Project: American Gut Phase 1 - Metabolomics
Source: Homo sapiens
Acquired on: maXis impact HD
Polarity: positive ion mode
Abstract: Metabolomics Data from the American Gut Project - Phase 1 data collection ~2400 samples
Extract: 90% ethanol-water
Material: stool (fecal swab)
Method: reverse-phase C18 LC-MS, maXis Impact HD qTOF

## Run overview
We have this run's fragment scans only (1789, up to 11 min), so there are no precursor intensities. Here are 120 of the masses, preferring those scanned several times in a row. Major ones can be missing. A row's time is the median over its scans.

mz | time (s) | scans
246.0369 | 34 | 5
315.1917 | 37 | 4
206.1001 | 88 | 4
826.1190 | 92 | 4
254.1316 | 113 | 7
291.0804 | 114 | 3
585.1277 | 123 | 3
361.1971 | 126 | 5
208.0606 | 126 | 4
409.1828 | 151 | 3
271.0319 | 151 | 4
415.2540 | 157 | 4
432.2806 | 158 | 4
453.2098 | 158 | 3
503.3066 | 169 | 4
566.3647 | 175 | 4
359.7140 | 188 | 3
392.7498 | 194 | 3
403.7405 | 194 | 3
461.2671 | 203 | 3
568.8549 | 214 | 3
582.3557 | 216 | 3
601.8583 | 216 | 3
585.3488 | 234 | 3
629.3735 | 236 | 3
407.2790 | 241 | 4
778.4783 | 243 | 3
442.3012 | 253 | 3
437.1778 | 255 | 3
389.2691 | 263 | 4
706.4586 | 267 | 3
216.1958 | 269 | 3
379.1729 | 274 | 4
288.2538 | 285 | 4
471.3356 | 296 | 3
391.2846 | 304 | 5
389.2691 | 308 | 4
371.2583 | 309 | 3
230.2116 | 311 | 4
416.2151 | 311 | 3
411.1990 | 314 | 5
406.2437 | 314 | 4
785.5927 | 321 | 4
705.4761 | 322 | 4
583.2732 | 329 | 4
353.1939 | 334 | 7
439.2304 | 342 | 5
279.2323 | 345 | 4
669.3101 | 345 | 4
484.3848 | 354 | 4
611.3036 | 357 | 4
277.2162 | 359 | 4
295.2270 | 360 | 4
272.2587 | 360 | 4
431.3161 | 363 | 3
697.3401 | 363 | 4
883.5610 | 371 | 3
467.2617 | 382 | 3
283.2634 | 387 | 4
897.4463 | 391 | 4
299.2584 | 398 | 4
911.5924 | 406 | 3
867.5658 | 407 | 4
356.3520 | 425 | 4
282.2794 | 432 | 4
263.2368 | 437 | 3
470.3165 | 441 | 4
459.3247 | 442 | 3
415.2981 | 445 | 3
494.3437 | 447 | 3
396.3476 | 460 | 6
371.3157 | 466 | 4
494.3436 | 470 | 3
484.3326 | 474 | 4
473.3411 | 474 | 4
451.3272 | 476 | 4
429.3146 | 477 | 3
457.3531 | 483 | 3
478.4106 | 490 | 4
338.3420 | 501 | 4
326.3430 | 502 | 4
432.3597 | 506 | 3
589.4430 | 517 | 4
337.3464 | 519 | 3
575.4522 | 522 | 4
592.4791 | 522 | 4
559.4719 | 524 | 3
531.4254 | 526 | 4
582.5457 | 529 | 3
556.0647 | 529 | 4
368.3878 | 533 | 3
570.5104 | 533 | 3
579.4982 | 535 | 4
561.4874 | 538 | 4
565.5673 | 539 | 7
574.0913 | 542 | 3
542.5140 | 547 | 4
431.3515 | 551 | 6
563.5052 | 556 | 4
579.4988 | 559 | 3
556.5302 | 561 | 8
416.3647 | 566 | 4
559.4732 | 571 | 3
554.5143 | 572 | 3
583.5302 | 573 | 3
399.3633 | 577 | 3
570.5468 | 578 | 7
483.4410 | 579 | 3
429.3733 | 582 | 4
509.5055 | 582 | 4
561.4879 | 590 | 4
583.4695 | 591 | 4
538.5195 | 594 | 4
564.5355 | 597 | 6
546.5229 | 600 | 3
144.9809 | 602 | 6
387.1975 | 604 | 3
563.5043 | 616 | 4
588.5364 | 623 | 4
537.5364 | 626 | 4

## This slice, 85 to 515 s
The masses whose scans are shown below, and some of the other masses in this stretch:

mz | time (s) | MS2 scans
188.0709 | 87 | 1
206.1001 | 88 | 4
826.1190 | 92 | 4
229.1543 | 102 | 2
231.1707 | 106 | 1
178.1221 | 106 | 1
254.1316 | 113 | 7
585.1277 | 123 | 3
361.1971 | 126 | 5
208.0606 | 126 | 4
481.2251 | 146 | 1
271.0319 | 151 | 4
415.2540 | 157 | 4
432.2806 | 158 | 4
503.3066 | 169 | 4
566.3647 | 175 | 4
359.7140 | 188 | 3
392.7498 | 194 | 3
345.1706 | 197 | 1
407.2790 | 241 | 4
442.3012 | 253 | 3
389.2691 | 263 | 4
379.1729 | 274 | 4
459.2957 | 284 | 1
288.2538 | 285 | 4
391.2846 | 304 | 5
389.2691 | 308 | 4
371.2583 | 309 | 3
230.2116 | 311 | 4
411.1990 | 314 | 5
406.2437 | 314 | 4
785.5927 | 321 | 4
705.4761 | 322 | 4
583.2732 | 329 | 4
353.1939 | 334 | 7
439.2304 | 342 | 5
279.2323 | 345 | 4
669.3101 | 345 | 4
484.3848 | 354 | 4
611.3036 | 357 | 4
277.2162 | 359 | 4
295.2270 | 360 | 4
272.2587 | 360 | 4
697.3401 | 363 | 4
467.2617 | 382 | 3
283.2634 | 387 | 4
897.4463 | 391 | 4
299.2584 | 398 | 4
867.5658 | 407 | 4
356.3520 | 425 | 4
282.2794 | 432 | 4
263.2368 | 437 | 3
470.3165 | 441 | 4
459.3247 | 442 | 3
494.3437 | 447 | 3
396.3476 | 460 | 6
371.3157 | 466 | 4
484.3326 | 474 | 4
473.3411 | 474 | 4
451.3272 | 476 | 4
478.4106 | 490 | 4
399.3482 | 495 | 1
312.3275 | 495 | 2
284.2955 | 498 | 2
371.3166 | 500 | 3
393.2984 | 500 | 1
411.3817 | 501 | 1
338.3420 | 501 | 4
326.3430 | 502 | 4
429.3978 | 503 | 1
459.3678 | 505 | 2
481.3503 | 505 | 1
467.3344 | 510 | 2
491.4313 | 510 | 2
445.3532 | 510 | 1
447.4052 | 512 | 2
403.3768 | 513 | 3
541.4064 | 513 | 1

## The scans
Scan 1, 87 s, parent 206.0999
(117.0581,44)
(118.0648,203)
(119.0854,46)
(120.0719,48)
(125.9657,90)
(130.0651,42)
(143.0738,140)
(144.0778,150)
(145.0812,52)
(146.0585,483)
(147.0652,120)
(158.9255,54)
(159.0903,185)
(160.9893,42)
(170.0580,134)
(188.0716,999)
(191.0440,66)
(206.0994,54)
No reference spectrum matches. Formula: undetermined. Small ions: 118.0648 C8H8N+.

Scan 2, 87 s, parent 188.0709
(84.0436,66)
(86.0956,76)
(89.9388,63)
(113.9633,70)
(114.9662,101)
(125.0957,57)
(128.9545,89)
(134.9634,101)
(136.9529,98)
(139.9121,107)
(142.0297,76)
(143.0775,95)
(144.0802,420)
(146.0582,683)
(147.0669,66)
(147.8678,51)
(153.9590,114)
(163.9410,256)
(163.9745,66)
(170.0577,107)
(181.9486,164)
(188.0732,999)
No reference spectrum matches. Formula: undetermined. Precursor loses CO2 to 144.0802, C2H6O to 142.0297. Small ions: 144.0802 C10H10N+, 125.0957 C8H13O+.

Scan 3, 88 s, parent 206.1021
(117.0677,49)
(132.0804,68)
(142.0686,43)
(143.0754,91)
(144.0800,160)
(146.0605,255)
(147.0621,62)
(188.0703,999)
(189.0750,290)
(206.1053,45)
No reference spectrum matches. Formula: undetermined.

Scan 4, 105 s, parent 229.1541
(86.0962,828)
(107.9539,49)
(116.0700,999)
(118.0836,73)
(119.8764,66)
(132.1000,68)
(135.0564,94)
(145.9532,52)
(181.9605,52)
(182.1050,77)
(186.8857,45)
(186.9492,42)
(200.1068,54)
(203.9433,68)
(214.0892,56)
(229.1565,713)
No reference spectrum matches. Formula candidates: C11H21N2O3+ 0.12. Small ions: 116.0700 C5H10NO2+, 86.0962 C5H12N+. Commonly read as 86.0962 (leucine or isoleucine immonium), though other structures fit.

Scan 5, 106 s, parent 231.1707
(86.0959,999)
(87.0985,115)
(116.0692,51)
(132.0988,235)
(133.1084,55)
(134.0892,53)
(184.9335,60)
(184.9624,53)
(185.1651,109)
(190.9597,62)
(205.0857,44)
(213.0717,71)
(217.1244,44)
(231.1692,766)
Ion C11H23N2O3+, likely [M+H]+ of C11H22N2O3; structure open. (p = 0.92). Class: Carboxylic acids and derivatives. A better scan would help confirm this.
Annotated peaks: 231.1692 = C11H23N2O3+ precursor; 185.1651 = C10H21N2O+ (CH2O2 lost); 86.0959 = C5H12N+

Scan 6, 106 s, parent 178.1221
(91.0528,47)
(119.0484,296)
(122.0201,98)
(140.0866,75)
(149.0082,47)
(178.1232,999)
Best ion formula, uncertain: C11H16NO+. (p = 0.68).
Annotated peaks: 178.1232 = C11H16NO+ precursor; 119.0484 = C8H7O+ (C3H9N lost)

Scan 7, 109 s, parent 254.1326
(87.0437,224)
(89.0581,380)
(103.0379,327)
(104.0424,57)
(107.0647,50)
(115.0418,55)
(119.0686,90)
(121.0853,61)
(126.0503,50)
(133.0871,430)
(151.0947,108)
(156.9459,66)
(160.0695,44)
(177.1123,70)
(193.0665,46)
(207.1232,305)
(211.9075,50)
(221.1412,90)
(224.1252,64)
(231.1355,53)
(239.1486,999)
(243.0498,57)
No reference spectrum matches. Formula: undetermined. Small ions: 121.0853 C5H13O3+, 87.0437 C4H7O2+.

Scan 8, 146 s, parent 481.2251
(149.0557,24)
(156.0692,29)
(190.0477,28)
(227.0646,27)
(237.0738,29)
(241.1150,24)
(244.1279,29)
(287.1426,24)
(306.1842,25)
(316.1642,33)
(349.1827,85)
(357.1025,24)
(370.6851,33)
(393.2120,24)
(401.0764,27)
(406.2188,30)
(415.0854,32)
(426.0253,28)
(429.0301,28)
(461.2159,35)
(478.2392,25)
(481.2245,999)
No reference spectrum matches. Formula: undetermined. Precursor loses C5H8O4 to 349.1827.

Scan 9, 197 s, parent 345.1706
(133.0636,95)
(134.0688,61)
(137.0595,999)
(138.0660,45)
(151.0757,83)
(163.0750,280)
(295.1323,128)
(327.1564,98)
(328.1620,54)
Best ion formula, uncertain: C20H25O5+. Another ion of the same compound would help confirm this. (p = 0.73).
Annotated peaks: 295.1323 = C19H19O3+; 163.0750 = C10H11O2+; 151.0757 = C9H11O2+; 137.0595 = C8H9O2+; 133.0636 = C9H9O+

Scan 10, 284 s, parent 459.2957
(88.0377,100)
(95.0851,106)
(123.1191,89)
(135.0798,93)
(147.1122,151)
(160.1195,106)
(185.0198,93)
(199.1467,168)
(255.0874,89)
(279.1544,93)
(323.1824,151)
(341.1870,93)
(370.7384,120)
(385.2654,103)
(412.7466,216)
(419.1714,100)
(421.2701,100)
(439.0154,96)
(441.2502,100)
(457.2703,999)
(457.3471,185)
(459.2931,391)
Best ion formula, uncertain: C24H43O8+. The call may need more than this one scan. Some main peaks are unassigned, so the spectrum may be mixed.

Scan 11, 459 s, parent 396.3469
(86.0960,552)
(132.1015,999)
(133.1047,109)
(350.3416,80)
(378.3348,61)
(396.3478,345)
[M+H]+ of FA 18:1 amide of leucine, C24H45NO3; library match, given at the level the spectrum supports. Compound class: N-acyl amide.
Annotated peaks: 396.3478 = C24H46NO3+ precursor; 378.3348 = C24H44NO2+ (H2O lost); 350.3416 = C23H44NO+ (CH2O2 lost); 132.1015 = C6H14NO2+; 86.0960 = C5H12N+

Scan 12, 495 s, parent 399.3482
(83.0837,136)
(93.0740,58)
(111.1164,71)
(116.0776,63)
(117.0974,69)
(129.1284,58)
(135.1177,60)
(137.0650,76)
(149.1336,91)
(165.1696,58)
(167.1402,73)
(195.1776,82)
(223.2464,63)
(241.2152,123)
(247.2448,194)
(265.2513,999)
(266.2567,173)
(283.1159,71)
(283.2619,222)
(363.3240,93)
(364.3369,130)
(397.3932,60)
Ion C24H47O4+, likely [M+H]+ of C24H46O4; structure open. A better scan would help confirm this. (p = 0.73).
Annotated peaks: 363.3240 = C24H43O2+ (2 H2O lost); 283.2619 = C18H35O2+; 265.2513 = C18H33O+; 241.2152 = C15H29O2+; 111.1164 = C8H15+
Candidates for C24H46O4 [M+H]+, with the chance of each: 2,2-bis(hydroxymethyl)butyl (Z)-octadec-9-enoate, CCCCCCCCC=CCCCCCCCC(=O)OCC(CC)(CO)CO (0.08); 12-hexanoyloxyoctadecanoic acid, CCCCCCC(CCCCCCCCCCC(=O)O)OC(=O)CCCCC (0.05); 13-hexanoyloxyoctadecanoic acid, CCCCCC(=O)OC(CCCCC)CCCCCCCCCCCC(=O)O (0.03); other (0.84)

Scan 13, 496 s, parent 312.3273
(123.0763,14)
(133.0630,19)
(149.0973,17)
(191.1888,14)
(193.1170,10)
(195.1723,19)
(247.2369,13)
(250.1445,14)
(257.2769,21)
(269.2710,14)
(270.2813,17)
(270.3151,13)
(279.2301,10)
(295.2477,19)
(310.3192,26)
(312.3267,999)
Best ion formula, uncertain: C20H42NO+. A better scan would help confirm this.

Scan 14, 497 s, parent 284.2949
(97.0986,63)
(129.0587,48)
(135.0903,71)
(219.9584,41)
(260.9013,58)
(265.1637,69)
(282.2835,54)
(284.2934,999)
The ion is C18H38NO+.

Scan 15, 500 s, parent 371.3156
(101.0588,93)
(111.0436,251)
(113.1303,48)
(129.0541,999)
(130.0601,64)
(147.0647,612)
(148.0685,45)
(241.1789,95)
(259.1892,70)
[M+H]+, C22H42O4, O=C(CCCCC(=O)OCC(CC)CCCC)OCC(CC)CCCC, Di(2-ethylhexyl) adipate [level 2]. Belongs to Lipids and lipid-like molecules > Fatty Acyls.
Annotated peaks: 259.1892 = C14H27O4+; 241.1789 = C14H25O3+; 147.0647 = C6H11O4+; 129.0541 = C6H9O3+; 111.0436 = C6H7O2+; 101.0588 = C5H9O2+

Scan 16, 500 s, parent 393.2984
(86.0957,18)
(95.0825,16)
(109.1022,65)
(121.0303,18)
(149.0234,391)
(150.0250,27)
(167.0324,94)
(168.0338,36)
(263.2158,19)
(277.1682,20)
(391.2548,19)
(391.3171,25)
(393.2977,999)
Elutes with scan 15, and together they fit one molecule, C22H42O4, as [M+H]+ there and [M+Na]+ here. Going by this scan only: Best ion formula, uncertain: C24H41O4+. A better scan would help confirm this. (p = 0.65).
Annotated peaks: 393.2977 = C24H41O4+ precursor; 149.0234 = C8H5O3+
Candidates for C24H40O4 [M+H]+, with the chance of each: Muqubilin, CC(=CCCC1(C)CCC(C(C)C(=O)O)OO1)CCC1=C(C)CCCC1(C)C (0.23); C=C1CCCC2C1(C)CCC(C)C2(C)CCC1(C)CCC(C(C)C(=O)O)OO1 (0.10); diacarperoxide D, CC1=C(CCC2(C)CCC(C(C)C(=O)O)OO2)C2(C)CCCC(C)(C)C2CC1 (0.03); other (0.64)

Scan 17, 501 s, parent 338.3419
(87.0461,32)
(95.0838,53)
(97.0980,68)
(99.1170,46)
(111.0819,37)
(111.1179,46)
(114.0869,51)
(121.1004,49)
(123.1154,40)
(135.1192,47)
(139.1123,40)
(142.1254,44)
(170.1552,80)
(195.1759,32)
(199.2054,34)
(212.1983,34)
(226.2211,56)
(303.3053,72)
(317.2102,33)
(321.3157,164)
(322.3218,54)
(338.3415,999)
The ion is C22H44NO+.

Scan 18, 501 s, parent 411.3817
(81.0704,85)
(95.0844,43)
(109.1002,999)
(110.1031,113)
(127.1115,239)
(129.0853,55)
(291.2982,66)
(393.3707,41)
The ion is C26H51O3+. A better scan would help confirm this. (p = 0.93).
Annotated peaks: 393.3707 = C26H49O2+ (H2O lost); 127.1115 = C8H15O+; 109.1002 = C8H13+; 95.0844 = C7H11+; 81.0704 = C6H9+

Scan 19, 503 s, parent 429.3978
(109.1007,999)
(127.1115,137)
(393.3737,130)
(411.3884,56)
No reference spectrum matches. Formula: undetermined. Small ions: 127.1115 C8H15O+, 109.1007 C8H13+.

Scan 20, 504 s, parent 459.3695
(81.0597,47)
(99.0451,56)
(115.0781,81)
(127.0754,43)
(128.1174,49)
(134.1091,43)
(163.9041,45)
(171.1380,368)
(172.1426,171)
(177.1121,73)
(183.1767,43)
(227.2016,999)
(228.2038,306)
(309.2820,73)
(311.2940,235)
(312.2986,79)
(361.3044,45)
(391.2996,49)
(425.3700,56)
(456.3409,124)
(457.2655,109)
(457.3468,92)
Best ion formula, uncertain: C26H51O6+. A better scan would help confirm this.

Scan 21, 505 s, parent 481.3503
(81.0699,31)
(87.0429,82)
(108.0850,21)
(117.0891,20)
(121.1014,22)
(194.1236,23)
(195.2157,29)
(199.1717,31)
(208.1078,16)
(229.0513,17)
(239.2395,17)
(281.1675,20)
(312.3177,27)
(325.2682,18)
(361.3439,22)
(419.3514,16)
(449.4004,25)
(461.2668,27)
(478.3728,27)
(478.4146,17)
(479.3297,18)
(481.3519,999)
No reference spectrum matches. Formula: undetermined. Small ions: 121.1014 C9H13+, 81.0699 C6H9+.

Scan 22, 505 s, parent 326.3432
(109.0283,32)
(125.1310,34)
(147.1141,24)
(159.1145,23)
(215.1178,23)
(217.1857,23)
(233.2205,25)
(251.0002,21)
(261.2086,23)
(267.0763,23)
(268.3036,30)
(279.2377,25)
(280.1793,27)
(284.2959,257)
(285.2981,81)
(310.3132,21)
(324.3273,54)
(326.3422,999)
The ion is C21H44NO+. A better scan would help confirm this.

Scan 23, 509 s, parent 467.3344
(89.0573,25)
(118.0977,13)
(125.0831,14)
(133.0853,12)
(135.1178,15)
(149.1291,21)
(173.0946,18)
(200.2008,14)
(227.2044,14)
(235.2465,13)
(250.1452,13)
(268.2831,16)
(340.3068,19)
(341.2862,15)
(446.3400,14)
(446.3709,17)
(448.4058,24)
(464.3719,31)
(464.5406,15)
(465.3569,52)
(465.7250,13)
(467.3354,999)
Best ion formula, uncertain: C25H48NaO6+. Another ion of the same compound would help confirm this.

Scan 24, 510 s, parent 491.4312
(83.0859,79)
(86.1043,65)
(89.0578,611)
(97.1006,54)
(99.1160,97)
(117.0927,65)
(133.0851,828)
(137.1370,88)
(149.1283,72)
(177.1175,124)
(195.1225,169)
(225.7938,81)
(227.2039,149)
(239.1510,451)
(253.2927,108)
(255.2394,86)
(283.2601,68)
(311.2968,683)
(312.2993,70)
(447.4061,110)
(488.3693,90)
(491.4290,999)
Ion C28H59O6+, likely [M+H]+ of C28H58O6; structure open.

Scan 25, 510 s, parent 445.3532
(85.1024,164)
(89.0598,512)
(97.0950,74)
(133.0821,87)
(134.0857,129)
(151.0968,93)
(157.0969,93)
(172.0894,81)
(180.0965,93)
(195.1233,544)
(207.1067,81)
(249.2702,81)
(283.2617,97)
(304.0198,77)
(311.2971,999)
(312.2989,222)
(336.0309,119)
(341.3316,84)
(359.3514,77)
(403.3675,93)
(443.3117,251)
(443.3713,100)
Best ion formula, uncertain: C25H49O6+. A better scan would help confirm this.

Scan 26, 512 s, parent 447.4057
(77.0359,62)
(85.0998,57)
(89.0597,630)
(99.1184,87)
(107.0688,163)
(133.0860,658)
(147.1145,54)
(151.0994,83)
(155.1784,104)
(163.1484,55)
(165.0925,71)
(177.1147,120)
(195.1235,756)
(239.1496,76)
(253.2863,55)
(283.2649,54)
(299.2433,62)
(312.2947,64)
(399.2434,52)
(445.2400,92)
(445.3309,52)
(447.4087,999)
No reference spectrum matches. Formula: undetermined. Small ions: 163.1484 C12H19+, 133.0860 C6H13O3+, 89.0597 C4H9O2+. Commonly read as 133.0860 (polyethylene glycol unit), 89.0597 (polyethylene glycol unit), though other structures fit.

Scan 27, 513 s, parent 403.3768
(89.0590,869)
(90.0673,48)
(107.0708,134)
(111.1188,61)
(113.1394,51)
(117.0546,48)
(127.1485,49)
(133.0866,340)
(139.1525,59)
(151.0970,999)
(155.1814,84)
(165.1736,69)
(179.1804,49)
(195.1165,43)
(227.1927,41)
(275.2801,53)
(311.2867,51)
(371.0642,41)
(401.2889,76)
Ion C24H51O4+, likely [M+H]+ of C24H50O4; structure open. A better scan would help confirm this. (p = 0.87).
Annotated peaks: 151.0970 = C6H15O4+; 127.1485 = C9H19+; 117.0546 = C5H9O3+; 107.0708 = C4H11O3+
Candidates for C24H50O4 [M+H]+, with the chance of each: 2-[2-(2-octadecoxyethoxy)ethoxy]ethanol, CCCCCCCCCCCCCCCCCCOCCOCCOCCO (0.31); other (0.69)

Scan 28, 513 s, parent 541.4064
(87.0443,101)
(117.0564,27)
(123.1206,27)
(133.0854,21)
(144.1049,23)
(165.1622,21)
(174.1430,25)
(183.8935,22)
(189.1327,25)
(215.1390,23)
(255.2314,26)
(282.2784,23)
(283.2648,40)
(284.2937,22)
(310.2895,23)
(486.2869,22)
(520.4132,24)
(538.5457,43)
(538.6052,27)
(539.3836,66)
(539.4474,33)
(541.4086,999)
Best ion formula, uncertain: C29H58NaO7+. Another ion of the same compound would help confirm this.

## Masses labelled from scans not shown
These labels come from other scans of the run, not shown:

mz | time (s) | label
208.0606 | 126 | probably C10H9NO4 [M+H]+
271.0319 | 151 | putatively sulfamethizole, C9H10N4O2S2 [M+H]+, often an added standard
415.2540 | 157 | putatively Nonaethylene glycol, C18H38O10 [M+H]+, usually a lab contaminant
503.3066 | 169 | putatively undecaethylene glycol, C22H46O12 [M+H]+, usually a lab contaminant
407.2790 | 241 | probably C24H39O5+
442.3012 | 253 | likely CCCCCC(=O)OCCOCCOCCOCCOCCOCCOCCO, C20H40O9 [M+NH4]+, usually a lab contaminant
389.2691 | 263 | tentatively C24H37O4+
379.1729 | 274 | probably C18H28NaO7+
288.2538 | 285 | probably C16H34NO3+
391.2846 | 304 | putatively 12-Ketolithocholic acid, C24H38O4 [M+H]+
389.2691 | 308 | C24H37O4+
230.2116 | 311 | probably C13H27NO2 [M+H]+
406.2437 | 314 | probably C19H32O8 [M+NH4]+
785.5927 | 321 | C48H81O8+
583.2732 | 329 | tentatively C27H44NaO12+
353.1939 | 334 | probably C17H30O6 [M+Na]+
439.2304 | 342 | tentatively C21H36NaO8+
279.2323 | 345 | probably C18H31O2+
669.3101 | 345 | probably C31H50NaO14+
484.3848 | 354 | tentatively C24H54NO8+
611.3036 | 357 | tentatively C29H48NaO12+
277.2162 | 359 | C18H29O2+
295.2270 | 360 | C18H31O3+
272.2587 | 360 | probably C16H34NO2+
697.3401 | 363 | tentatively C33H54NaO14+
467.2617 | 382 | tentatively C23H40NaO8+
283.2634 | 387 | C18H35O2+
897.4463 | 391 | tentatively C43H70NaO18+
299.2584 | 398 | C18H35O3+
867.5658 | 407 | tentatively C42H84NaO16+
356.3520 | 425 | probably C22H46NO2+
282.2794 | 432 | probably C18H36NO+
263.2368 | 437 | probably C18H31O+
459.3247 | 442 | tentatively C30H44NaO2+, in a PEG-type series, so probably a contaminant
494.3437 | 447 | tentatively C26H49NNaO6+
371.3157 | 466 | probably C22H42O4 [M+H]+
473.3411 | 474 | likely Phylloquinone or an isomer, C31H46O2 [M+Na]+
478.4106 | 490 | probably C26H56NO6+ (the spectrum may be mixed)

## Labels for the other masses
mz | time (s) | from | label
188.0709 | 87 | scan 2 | unassigned
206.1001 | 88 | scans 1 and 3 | unassigned
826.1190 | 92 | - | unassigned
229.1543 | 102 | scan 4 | unassigned
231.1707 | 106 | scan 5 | probably C11H22N2O3 [M+H]+
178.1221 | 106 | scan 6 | tentatively C11H16NO+
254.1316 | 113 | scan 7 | unassigned
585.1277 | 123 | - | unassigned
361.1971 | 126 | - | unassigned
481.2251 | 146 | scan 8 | unassigned
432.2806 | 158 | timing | probably [M+NH4]+ of the molecule that gives 415.2540 (putatively Nonaethylene glycol), usually a lab contaminant
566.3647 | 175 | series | likely an ethoxylated polymer, one of a series with steps of C2H4O
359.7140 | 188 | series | likely an ethoxylated polymer, one of a series with steps of C2H4O
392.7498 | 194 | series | likely an ethoxylated polymer, one of a series with steps of C2H4O
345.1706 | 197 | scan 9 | tentatively C20H25O5+
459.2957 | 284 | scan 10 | tentatively C24H43O8+ (the spectrum may be mixed)
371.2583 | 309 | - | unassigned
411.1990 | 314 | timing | probably [M+Na]+ of the molecule that gives 406.2437 (C19H32O8)
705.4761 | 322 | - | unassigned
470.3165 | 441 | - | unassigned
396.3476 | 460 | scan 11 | putatively FA 18:1 amide of leucine, C24H45NO3 [M+H]+
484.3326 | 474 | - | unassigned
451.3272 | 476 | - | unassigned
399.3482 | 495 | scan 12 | probably C24H46O4 [M+H]+
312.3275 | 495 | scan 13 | tentatively C20H42NO+
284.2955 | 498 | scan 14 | probably C18H38NO+
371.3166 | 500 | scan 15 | putatively Di(2-ethylhexyl) adipate, C22H42O4 [M+H]+, usually a lab contaminant
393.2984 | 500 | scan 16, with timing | tentatively C24H41O4+, though it may just be [M+Na]+ of the molecule that gives 371.3166 (putatively Di(2-ethylhexyl) adipate), usually a lab contaminant
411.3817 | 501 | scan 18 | probably C26H51O3+
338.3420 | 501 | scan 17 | probably C22H44NO+
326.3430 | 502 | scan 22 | probably C21H44NO+
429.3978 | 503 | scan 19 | unassigned
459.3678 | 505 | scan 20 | tentatively C26H51O6+
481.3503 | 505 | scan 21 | unassigned
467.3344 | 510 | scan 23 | tentatively C25H48NaO6+
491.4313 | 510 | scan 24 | probably C28H58O6 [M+H]+
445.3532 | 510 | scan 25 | tentatively C25H49O6+
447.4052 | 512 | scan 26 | unassigned
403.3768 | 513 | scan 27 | probably C24H50O4 [M+H]+
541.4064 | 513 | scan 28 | tentatively C29H58NaO7+

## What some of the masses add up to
- At 157 s, 2 masses probably come from one molecule, putatively Nonaethylene glycol (C18H38O10), usually a lab contaminant: 415.2540 [M+H]+ and 432.2806 [M+NH4]+.
- At 314 s, 2 masses probably come from one molecule, C19H32O8: 406.2437 [M+NH4]+ and 411.1990 [M+Na]+.